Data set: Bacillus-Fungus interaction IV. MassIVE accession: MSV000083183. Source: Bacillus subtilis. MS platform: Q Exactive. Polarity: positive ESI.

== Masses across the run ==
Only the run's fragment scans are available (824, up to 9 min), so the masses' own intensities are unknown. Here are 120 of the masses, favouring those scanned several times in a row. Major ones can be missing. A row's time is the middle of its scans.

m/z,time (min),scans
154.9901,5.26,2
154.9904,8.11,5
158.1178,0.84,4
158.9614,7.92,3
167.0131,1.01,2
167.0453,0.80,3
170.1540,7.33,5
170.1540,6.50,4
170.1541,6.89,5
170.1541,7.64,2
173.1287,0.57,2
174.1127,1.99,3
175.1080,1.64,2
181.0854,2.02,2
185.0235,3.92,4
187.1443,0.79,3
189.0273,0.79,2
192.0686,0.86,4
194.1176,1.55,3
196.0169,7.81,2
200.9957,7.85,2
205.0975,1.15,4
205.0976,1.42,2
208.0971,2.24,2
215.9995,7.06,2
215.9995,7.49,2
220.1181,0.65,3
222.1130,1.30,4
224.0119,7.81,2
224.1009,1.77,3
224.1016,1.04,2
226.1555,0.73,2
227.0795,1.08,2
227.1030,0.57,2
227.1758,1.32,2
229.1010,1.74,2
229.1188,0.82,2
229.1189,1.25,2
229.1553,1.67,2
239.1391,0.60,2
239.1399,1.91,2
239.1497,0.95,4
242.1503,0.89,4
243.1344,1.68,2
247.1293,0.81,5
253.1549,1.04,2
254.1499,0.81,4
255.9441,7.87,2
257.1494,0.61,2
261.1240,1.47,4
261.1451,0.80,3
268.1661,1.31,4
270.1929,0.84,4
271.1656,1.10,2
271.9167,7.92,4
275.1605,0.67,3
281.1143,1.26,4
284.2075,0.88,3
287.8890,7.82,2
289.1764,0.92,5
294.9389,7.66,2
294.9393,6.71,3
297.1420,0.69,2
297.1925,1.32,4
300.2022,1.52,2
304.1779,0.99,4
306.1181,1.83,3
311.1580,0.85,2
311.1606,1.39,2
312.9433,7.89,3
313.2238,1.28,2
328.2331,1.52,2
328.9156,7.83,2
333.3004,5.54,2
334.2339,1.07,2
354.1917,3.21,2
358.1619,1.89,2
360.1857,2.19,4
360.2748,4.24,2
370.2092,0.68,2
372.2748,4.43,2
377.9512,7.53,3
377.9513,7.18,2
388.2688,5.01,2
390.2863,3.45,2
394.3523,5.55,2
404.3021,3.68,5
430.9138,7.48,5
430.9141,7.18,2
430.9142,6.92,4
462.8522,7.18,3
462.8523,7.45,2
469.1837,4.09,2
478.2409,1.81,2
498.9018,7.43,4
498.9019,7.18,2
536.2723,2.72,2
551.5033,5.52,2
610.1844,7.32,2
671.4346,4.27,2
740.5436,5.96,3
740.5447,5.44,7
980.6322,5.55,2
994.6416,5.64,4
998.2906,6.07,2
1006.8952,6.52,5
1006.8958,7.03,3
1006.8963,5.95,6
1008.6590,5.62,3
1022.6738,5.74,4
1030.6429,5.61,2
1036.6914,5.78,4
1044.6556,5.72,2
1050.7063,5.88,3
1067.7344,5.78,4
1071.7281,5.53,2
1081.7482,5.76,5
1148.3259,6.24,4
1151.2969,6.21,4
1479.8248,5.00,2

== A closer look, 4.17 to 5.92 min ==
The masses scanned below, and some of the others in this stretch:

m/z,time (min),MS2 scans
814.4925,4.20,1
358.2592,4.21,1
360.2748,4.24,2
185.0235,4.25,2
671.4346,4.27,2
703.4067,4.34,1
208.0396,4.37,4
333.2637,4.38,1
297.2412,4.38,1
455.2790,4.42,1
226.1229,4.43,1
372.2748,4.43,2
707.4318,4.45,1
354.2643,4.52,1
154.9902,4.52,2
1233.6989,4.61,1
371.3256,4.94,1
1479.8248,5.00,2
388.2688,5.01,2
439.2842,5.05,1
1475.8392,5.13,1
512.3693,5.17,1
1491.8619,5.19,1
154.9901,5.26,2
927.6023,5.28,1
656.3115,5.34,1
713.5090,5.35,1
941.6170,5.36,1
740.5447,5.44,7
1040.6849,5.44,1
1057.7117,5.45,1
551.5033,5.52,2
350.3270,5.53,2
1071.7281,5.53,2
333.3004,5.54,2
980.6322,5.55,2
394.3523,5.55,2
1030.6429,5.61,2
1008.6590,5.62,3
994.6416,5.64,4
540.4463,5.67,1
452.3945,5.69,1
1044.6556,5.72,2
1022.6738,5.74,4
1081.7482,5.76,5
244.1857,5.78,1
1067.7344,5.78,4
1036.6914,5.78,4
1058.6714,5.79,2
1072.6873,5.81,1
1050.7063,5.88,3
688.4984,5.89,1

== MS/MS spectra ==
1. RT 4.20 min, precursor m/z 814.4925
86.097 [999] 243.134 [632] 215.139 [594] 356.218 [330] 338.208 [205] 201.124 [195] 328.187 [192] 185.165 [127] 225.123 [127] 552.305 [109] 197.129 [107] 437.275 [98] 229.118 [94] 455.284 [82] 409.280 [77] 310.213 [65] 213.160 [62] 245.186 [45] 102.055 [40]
[M+H]+ of C38H67N7O12; a weak lead is CC(C)CC(NC(=O)C(CC(C)C)NC(=O)C(CC(=O)O)NC(=O)C(NC(=O)C(CC(C)C)NC(=O)C(CC(C)C)NC(=O)C(N)CCC(=O)O)C(C)C)C(=O)O or something close to it. (p = 0.53). Class: Carboxylic acids and derivatives.
Fragment ions:
86.097 = C5H12N+
102.055 = C4H8NO2+
185.165 = C10H21N2O+
197.129 = C10H17N2O2+
201.124 = C9H17N2O3+
213.160 = C11H21N2O2+
215.139 = C10H19N2O3+
225.123 = C11H17N2O3+
245.186 = C12H25N2O3+
310.213 = C16H28N3O3+
Candidates for C38H67N7O12 [M+H]+, with the chance of each:
CC(C)CC(NC(=O)C(CC(C)C)NC(=O)C(CC(=O)O)NC(=O)C(NC(=O)C(CC(C)C)NC(=O)C(CC(C)C)NC(=O)C(N)CCC(=O)O)C(C)C)C(=O)O (41%)
CC(C)CC(NC(=O)C(CC(=O)O)NC(=O)C(CC(C)C)NC(=O)C(NC(=O)C(CC(C)C)NC(=O)C(CC(C)C)NC(=O)C(N)CCC(=O)O)C(C)C)C(=O)O (4%)
none of these (55%)

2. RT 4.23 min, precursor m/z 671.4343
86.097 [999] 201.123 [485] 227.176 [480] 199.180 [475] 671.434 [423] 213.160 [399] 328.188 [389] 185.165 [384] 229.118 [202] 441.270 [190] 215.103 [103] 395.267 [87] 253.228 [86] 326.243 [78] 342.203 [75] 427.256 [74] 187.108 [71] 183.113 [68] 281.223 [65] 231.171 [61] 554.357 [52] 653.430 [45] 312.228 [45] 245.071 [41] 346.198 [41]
C32H59N6O9+; most likely C32H58N6O9 as [M+H]+. No structure assigned. (p = 0.99). Class: Polypeptides.
Fragment ions:
86.097 = C5H12N+
183.113 = C9H15N2O2+
185.165 = C10H21N2O+
187.108 = C8H15N2O3+
199.180 = C11H23N2O+
201.123 = C9H17N2O3+
213.160 = C11H21N2O2+
227.176 = C12H23N2O2+
229.118 = C10H17N2O4+
231.171 = C11H23N2O3+
245.071 = C16H9N2O+
253.228 = C15H29N2O+
281.223 = C16H29N2O2+
312.228 = C16H30N3O3+
328.188 = C15H26N3O5+
342.203 = C16H28N3O5+
346.198 = C15H28N3O6+
427.256 = C20H35N4O6+
554.357 = C27H48N5O7+ (C5H11NO2 lost)
671.434 = C32H59N6O9+ precursor

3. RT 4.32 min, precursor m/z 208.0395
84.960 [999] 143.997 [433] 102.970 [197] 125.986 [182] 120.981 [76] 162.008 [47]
Probably not a sample metabolite as such: calcium adduct ion, CaC7H10N3O2+. (p = 0.80)

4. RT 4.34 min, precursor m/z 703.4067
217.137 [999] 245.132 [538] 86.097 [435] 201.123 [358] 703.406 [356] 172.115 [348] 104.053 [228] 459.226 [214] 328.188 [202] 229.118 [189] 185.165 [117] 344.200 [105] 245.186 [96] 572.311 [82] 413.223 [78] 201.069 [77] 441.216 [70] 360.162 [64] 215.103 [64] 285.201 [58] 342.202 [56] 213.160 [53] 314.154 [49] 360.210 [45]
C32H59N6O9S+; most likely C32H58N6O9S as [M+H]+. No structure assigned. (p = 0.99). Class: Carboxylic acids and derivatives.
Fragment ions:
86.097 = C5H12N+
104.053 = C4H10NS+
172.115 = C9H18NS+
185.165 = C10H21N2O+
201.123 = C9H17N2O3+
213.160 = C11H21N2O2+
217.137 = C10H21N2OS+
229.118 = C10H17N2O4+
245.186 = C12H25N2O3+
285.201 = C15H29N2OS+
328.188 = C15H26N3O5+
572.311 = C26H46N5O7S+ (C6H13NO2 lost)
703.406 = C32H59N6O9S+ precursor

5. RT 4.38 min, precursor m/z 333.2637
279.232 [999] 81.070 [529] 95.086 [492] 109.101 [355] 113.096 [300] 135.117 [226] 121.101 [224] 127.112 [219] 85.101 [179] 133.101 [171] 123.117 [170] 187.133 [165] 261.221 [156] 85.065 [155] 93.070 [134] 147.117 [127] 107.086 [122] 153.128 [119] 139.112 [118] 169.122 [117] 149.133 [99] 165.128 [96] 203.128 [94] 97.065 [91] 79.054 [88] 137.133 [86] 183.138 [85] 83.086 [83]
C18H37O5+; most likely C18H36O5 as [M+H]+. No structure assigned. (p = 1.00). Class: Fatty Acyls.
Fragment ions:
79.054 = C6H7+
81.070 = C6H9+
83.086 = C6H11+
85.065 = C5H9O+
85.101 = C6H13+
93.070 = C7H9+
95.086 = C7H11+
97.065 = C6H9O+
107.086 = C8H11+
109.101 = C8H13+
113.096 = C7H13O+
121.101 = C9H13+
123.117 = C9H15+
127.112 = C8H15O+
133.101 = C10H13+
135.117 = C10H15+
137.133 = C10H17+
139.112 = C9H15O+
147.117 = C11H15+
149.133 = C11H17+
153.128 = C10H17O+
165.128 = C11H17O+
169.122 = C10H17O2+
183.138 = C11H19O2+
187.133 = C10H19O3+ (C8H18O2 lost)
203.128 = C10H19O4+ (C8H18O lost)
261.221 = C18H29O+
279.232 = C18H31O2+ (3 H2O lost)
Candidates for C18H36O5 [M+H]+, with the chance of each:
9,11,12-trihydroxyoctadecanoic acid, CCCCCCC(O)C(O)CC(O)CCCCCCCC(=O)O (9%)
10,11,12-trihydroxyoctadecanoic acid, CCCCCCC(O)C(O)C(O)CCCCCCCCC(=O)O (6%)
9,10,12-trihydroxyoctadecanoic acid, CCCCCCC(O)CC(O)C(O)CCCCCCCC(=O)O (5%)
none of these (80%)

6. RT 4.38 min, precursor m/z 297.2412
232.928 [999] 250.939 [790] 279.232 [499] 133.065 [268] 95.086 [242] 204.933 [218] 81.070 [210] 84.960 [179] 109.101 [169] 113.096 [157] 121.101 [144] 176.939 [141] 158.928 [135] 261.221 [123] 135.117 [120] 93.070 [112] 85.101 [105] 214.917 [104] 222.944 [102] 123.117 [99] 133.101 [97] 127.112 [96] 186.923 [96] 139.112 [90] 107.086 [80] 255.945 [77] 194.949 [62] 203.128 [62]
Appears at about the same time as scan 5, and together they fit one molecule, C18H36O5, as [M+H]+ there and [M+H-2H2O]+ here. So this ion is probably C18H33O3+.

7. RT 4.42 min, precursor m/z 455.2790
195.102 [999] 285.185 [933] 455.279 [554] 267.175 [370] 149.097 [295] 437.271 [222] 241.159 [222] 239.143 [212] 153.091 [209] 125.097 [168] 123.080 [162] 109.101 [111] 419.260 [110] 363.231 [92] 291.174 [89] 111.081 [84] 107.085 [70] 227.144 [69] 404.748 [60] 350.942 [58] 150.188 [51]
Composition C28H39O5+; not identified further. (p = 1.00). Class: Steroids and steroid derivatives.
Fragment ions:
107.085 = C8H11+
109.101 = C8H13+
111.081 = C7H11O+
123.080 = C8H11O+
125.097 = C8H13O+
149.097 = C10H13O+
153.091 = C9H13O2+
195.102 = C11H15O3+
227.144 = C16H19O+
239.143 = C17H19O+
241.159 = C17H21O+
267.175 = C19H23O+ (C9H16O4 lost)
285.185 = C19H25O2+ (C9H14O3 lost)
291.174 = C21H23O+ (C7H16O4 lost)
363.231 = C25H31O2+ (C3H8O3 lost)
419.260 = C28H35O3+ (2 H2O lost)
437.271 = C28H37O4+ (H2O lost)
455.279 = C28H39O5+ precursor

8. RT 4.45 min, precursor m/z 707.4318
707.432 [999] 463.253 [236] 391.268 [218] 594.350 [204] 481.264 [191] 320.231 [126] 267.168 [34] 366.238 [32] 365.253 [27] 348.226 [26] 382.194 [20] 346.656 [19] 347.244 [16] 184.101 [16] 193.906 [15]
C33H60N6NaO9+; most likely C33H60N6O9 as [M+Na]+. No structure assigned. (p = 0.97)

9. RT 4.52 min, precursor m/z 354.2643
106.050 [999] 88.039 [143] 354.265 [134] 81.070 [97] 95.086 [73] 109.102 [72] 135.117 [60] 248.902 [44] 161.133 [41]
C20H36NO4+; most likely C20H35NO4 as [M+H]+. No structure assigned. (p = 0.80). Class: Carboxylic acids and derivatives.
Fragment ions:
81.070 = C6H9+
88.039 = C3H6NO2+
95.086 = C7H11+
106.050 = C3H8NO3+
109.102 = C8H13+
135.117 = C10H15+
161.133 = C12H17+ (C8H19NO4 lost)
354.265 = C20H36NO4+ precursor

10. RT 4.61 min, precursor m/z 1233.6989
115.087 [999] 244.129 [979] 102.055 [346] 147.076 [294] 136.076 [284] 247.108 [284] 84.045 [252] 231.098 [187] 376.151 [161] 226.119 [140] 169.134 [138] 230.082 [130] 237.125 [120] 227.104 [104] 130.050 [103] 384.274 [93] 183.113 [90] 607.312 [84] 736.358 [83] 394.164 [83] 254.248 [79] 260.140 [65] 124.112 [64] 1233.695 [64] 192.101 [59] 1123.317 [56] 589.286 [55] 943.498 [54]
Low-mass fragments fit 147.076 C5H11N2O3+, 130.050 C5H8NO3+, 124.112 C8H14N+, 115.087 C5H11N2O+, 102.055 C4H8NO2+, 84.045 C4H6NO+. Possible markers: 84.045 (glutamate or glutamine fragment).

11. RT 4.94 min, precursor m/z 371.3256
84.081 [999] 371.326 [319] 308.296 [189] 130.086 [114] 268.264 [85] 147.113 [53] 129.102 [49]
Composition C21H43N2O3+; not identified further. (p = 1.00). Class: Carboxylic acids and derivatives.
Fragment ions:
84.081 = C5H10N+
129.102 = C6H13N2O+
130.086 = C6H12NO2+
147.113 = C6H15N2O2+
268.264 = C17H34NO+ (C4H9NO2 lost)
308.296 = C20H38NO+ (CH5NO2 lost)
371.326 = C21H43N2O3+ precursor

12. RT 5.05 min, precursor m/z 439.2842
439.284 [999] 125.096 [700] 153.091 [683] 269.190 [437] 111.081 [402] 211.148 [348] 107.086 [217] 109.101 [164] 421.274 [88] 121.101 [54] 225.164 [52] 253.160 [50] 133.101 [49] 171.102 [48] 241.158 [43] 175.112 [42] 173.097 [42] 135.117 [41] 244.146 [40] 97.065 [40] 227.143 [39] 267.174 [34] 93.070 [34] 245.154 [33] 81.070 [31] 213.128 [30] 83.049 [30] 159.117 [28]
C28H39O4+; most likely C28H38O4 as [M+H]+. No structure assigned. (p = 0.72). Class: Steroids and steroid derivatives.
Fragment ions:
81.070 = C6H9+
83.049 = C5H7O+
93.070 = C7H9+
97.065 = C6H9O+
107.086 = C8H11+
109.101 = C8H13+
111.081 = C7H11O+
121.101 = C9H13+
125.096 = C8H13O+
133.101 = C10H13+
135.117 = C10H15+
153.091 = C9H13O2+
159.117 = C12H15+
171.102 = C9H15O3+
173.097 = C12H13O+
175.112 = C12H15O+
211.148 = C16H19+
213.128 = C15H17O+
225.164 = C17H21+
227.143 = C16H19O+
241.158 = C17H21O+ (C11H18O3 lost)
245.154 = C16H21O2+ (C12H18O2 lost)
253.160 = C18H21O+ (C10H18O3 lost)
267.174 = C19H23O+ (C9H16O3 lost)
269.190 = C19H25O+ (C9H14O3 lost)
421.274 = C28H37O3+ (H2O lost)
439.284 = C28H39O4+ precursor
Candidates for C28H38O4 [M+H]+, with the chance of each:
20beta-Hydroxy-1-oxo-(22R)-witha-2,5,24-trienolide, CC1=C(C)C(=O)OC(C(C)(O)C2CCC3C4CC=C5CC=CC(=O)C5(C)C4CCC32C)C1 (25%)
none of these (75%)

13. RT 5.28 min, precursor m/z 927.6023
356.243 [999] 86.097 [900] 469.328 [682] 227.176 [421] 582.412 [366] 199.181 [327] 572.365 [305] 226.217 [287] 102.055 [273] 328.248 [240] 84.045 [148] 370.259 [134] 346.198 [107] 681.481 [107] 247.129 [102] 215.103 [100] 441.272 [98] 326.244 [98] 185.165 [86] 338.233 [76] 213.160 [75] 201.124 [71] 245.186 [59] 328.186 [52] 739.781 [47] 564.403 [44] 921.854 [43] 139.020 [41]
C46H83N6O13+; most likely C46H82N6O13 as [M+H]+. No structure assigned. (p = 0.83).
Fragment ions:
84.045 = C4H6NO+
86.097 = C5H12N+
102.055 = C4H8NO2+
185.165 = C10H21N2O+
199.181 = C11H23N2O+
201.124 = C9H17N2O3+
213.160 = C11H21N2O2+
226.217 = C14H28NO+
227.176 = C12H23N2O2+
245.186 = C12H25N2O3+
247.129 = C10H19N2O5+
326.244 = C17H32N3O3+
328.186 = C15H26N3O5+
346.198 = C15H28N3O6+
564.403 = C31H54N3O6+
582.412 = C31H56N3O7+

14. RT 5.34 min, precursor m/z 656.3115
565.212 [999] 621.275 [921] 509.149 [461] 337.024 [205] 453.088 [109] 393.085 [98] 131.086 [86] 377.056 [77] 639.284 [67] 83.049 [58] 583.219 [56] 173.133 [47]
C34H39FN9O4+ fits the precursor's mass; [M+H]+ of C34H38FN9O4. Structure not assigned.
Fragment ions:
83.049 = C5H7O+
131.086 = C10H11+
453.088 = C24H12FN5O4+•
509.149 = C28H20FN5O4+•
565.212 = C32H28FN5O4+•
583.219 = C30H28FN8O4+ (C4H11N lost)
621.275 = C34H34FN8O3+ (H2O + NH3 lost)
639.284 = C34H36FN8O4+ (NH3 lost)

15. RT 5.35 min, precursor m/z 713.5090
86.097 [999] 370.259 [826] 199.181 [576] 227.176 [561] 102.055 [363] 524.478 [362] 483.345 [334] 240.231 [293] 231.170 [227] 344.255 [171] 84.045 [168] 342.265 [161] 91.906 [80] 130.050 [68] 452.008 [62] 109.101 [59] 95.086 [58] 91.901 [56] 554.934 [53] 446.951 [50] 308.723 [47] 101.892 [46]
C37H69N4O9+; most likely C37H68N4O9 as [M+H]+. No structure assigned. (p = 0.97). Class: Carboxylic acids and derivatives.
Fragment ions:
84.045 = C4H6NO+
86.097 = C5H12N+
95.086 = C7H11+
102.055 = C4H8NO2+
109.101 = C8H13+
130.050 = C5H8NO3+
199.181 = C11H23N2O+
227.176 = C12H23N2O2+
231.170 = C11H23N2O3+
240.231 = C15H30NO+
342.265 = C19H36NO4+
344.255 = C17H34N3O4+
370.259 = C20H36NO5+
483.345 = C26H47N2O6+
524.478 = C31H62N3O3+ (C6H7NO6 lost)
Candidates for C37H68N4O9 [M+H]+, with the chance of each:
Gageotetrin C, CCC(C)CC(C)CCCCC(O)CC(=O)NC(CCC(=O)O)C(=O)NC(CC(C)C)C(=O)NC(CC(C)C)C(=O)NC(CC(C)C)C(=O)O (6%)
CCC(C)CC(C)CCCCCC(O)CC(=O)NC(CCC(=O)O)C(=O)NC(CC(C)C)C(=O)NC(CC(C)C)C(=O)NC(C(=O)O)C(C)C (in silico) (4%)
CCC(C)CCCCCCCCC(O)CC(=O)NC(CCC(=O)O)C(=O)NC(CC(C)C)C(=O)NC(CC(C)C)C(=O)NC(C(=O)O)C(C)C (in silico) (3%)
none of these (87%)

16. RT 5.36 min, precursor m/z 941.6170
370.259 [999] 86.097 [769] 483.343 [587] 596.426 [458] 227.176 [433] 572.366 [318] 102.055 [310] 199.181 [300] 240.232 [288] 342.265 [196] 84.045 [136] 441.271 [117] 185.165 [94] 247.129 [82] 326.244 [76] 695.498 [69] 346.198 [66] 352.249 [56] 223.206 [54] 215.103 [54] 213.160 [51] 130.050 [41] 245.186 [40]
C47H85N6O13+; most likely C47H84N6O13 as [M+H]+. No structure assigned. (p = 0.91).
Fragment ions:
84.045 = C4H6NO+
86.097 = C5H12N+
102.055 = C4H8NO2+
130.050 = C5H8NO3+
185.165 = C10H21N2O+
199.181 = C11H23N2O+
213.160 = C11H21N2O2+
223.206 = C15H27O+
227.176 = C12H23N2O2+
240.232 = C15H30NO+
245.186 = C12H25N2O3+
326.244 = C17H32N3O3+
346.198 = C15H28N3O6+

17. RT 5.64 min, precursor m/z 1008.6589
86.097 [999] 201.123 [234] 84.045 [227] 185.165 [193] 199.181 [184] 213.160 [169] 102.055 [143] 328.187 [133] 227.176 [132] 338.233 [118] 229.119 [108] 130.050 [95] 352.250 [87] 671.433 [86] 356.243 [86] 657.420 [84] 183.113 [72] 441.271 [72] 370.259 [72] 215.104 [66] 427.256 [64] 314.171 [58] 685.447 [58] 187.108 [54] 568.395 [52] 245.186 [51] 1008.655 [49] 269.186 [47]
Level 3: C51H89N7O13 | [M+H]+ | Surfactin A or isomer | CC(C)CC1NC(=O)C(CC(=O)O)NC(=O)C(C(C)C)NC(=O)C(CC(C)C)NC(=O)C(CC(C)C)NC(=O)C(CCC(=O)O)NC(=O)CC(CCCCCCCC(C)C)OC(=O)C(CC(C)C)NC1=O. Compound class: Organic acids and derivatives > Peptidomimetics.
Fragment ions:
84.045 = C4H6NO+
86.097 = C5H12N+
102.055 = C4H8NO2+
130.050 = C5H8NO3+
183.113 = C9H15N2O2+
185.165 = C10H21N2O+
199.181 = C11H23N2O+
201.123 = C9H17N2O3+
213.160 = C11H21N2O2+
227.176 = C12H23N2O2+
245.186 = C12H25N2O3+
1008.655 = C51H90N7O13+ precursor

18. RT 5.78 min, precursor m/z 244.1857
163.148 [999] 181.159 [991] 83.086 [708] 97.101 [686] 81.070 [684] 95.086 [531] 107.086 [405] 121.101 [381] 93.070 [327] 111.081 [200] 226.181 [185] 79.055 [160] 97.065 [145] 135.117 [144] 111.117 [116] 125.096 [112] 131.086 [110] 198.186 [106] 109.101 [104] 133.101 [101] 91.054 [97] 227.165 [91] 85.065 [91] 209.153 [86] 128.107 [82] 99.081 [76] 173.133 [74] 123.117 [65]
Low-mass fragments fit 123.117 C9H15+, 111.117 C8H15+, 109.101 C8H13+, 97.101 C7H13+, 95.086 C7H11+, 83.086 C6H11+, 81.070 C6H9+.

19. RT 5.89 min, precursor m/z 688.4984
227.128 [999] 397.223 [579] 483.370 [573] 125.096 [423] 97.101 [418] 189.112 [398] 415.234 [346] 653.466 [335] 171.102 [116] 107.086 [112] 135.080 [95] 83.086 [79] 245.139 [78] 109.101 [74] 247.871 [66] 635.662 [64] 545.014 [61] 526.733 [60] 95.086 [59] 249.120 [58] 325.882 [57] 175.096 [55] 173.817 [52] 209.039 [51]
Tentative composition C37H70NO10+.
Fragment ions:
83.086 = C6H11+
95.086 = C7H11+
97.101 = C7H13+
107.086 = C8H11+
109.101 = C8H13+
125.096 = C8H13O+
135.080 = C9H11O+
171.102 = C9H15O3+
175.096 = C8H15O4+
189.112 = C9H17O4+
227.128 = C12H19O4+
245.139 = C12H21O5+
415.234 = C21H35O8+
483.370 = C28H51O6+
653.466 = C37H65O9+ (H2O + NH3 lost)

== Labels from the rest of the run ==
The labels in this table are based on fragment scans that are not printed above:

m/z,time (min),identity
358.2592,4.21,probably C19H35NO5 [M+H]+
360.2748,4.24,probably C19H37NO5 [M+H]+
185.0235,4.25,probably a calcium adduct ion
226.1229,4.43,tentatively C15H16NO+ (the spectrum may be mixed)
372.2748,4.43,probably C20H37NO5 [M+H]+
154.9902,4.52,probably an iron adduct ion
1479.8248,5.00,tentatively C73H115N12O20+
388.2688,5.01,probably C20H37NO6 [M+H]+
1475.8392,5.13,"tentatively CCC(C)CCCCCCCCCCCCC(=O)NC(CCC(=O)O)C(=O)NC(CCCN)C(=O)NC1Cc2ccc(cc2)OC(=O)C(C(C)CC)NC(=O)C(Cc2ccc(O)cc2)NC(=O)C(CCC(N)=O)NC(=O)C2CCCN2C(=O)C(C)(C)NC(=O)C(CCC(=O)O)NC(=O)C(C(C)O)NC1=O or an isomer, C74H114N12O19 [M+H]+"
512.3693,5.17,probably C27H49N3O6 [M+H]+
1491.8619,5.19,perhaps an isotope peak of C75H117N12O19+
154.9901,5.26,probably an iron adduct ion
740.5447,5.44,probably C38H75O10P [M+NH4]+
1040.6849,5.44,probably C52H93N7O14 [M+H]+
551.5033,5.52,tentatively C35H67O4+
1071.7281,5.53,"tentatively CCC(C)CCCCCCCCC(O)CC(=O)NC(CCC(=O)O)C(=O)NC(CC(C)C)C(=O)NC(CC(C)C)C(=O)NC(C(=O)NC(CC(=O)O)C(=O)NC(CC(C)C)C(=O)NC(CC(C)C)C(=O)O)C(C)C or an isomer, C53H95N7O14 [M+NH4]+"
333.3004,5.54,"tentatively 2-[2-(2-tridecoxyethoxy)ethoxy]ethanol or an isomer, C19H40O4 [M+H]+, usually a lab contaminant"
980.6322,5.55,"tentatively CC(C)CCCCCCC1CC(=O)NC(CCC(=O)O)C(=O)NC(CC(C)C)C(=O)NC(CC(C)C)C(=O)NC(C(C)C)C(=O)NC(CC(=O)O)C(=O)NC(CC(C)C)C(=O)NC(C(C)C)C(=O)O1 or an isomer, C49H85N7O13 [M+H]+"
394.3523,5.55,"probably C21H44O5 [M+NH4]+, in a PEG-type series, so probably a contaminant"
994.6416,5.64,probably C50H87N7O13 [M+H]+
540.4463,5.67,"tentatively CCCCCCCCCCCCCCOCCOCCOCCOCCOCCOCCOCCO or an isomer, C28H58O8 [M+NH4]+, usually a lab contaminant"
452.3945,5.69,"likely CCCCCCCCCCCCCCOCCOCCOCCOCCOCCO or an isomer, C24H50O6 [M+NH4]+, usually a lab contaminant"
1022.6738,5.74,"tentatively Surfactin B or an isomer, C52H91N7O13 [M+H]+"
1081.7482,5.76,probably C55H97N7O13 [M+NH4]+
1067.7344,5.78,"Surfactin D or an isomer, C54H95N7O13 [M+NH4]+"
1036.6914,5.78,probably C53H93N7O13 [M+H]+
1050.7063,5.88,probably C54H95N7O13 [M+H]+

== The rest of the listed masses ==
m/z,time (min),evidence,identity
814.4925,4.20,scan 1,"tentatively CC(C)CC(NC(=O)C(CC(C)C)NC(=O)C(CC(=O)O)NC(=O)C(NC(=O)C(CC(C)C)NC(=O)C(CC(C)C)NC(=O)C(N)CCC(=O)O)C(C)C)C(=O)O or an isomer, C38H67N7O12 [M+H]+"
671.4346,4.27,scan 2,probably C32H58N6O9 [M+H]+
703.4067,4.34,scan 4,probably C32H58N6O9S [M+H]+
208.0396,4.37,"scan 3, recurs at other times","probably a calcium adduct ion (perhaps background, or a peak's tail)"
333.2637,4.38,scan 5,probably C18H36O5 [M+H]+
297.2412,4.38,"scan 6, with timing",probably [M+H-2H2O]+ of the molecule that gives 333.2637 (C18H36O5)
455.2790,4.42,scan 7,C28H39O5+
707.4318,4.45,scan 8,probably C33H60N6O9 [M+Na]+
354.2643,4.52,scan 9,probably C20H35NO4 [M+H]+
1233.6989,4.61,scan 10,unknown
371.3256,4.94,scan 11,C21H43N2O3+
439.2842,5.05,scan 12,probably C28H38O4 [M+H]+
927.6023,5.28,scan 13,probably C46H82N6O13 [M+H]+
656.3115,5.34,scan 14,probably C34H38FN9O4 [M+H]+
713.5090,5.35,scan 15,probably C37H68N4O9 [M+H]+
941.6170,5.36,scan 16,probably C47H84N6O13 [M+H]+
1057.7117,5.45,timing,probably [M+NH4]+ of the molecule that gives 1040.6849 (C52H93N7O14)
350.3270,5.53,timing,"probably [M+NH4]+ of the molecule that gives 333.3004 (tentatively 2-[2-(2-tridecoxyethoxy)ethoxy]ethanol or an isomer), usually a lab contaminant"
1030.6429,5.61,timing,probably [M+Na]+ of the molecule that gives 1008.6590 (tentatively Surfactin A or an isomer)
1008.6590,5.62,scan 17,"tentatively Surfactin A or an isomer, C51H89N7O13 [M+H]+"
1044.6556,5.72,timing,probably [M+Na]+ of the molecule that gives 1022.6738 (tentatively Surfactin B or an isomer)
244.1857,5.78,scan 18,unknown
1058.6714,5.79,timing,probably [M+Na]+ of the molecule that gives 1036.6914 (C53H93N7O13)
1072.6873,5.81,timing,probably [M+Na]+ of the molecule that gives 1067.7344 (Surfactin D or an isomer)
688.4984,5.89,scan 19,tentatively C37H70NO10+

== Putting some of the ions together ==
- At 4.38 min, 2 masses probably come from one molecule, C18H36O5: 333.2637 [M+H]+ and 297.2412 [M+H-2H2O]+.
- At 5.44 min, 2 masses probably come from one molecule, C52H93N7O14: 1040.6849 [M+H]+ and 1057.7117 [M+NH4]+.
- At 5.54 min, 2 masses probably come from one molecule, tentatively 2-[2-(2-tridecoxyethoxy)ethoxy]ethanol or an isomer (C19H40O4), usually a lab contaminant: 333.3004 [M+H]+ and 350.3270 [M+NH4]+.
- At 5.62 min, 2 masses probably come from one molecule, tentatively Surfactin A or an isomer (C51H89N7O13): 1008.6590 [M+H]+ and 1030.6429 [M+Na]+.
- At 5.74 min, 2 masses probably come from one molecule, tentatively Surfactin B or an isomer (C52H91N7O13): 1022.6738 [M+H]+ and 1044.6556 [M+Na]+.
- At 5.78 min, 2 masses probably come from one molecule, Surfactin D or an isomer (C54H95N7O13): 1067.7344 [M+NH4]+ and 1072.6873 [M+Na]+.
- At 5.78 min, 2 masses probably come from one molecule, C53H93N7O13: 1036.6914 [M+H]+ and 1058.6714 [M+Na]+.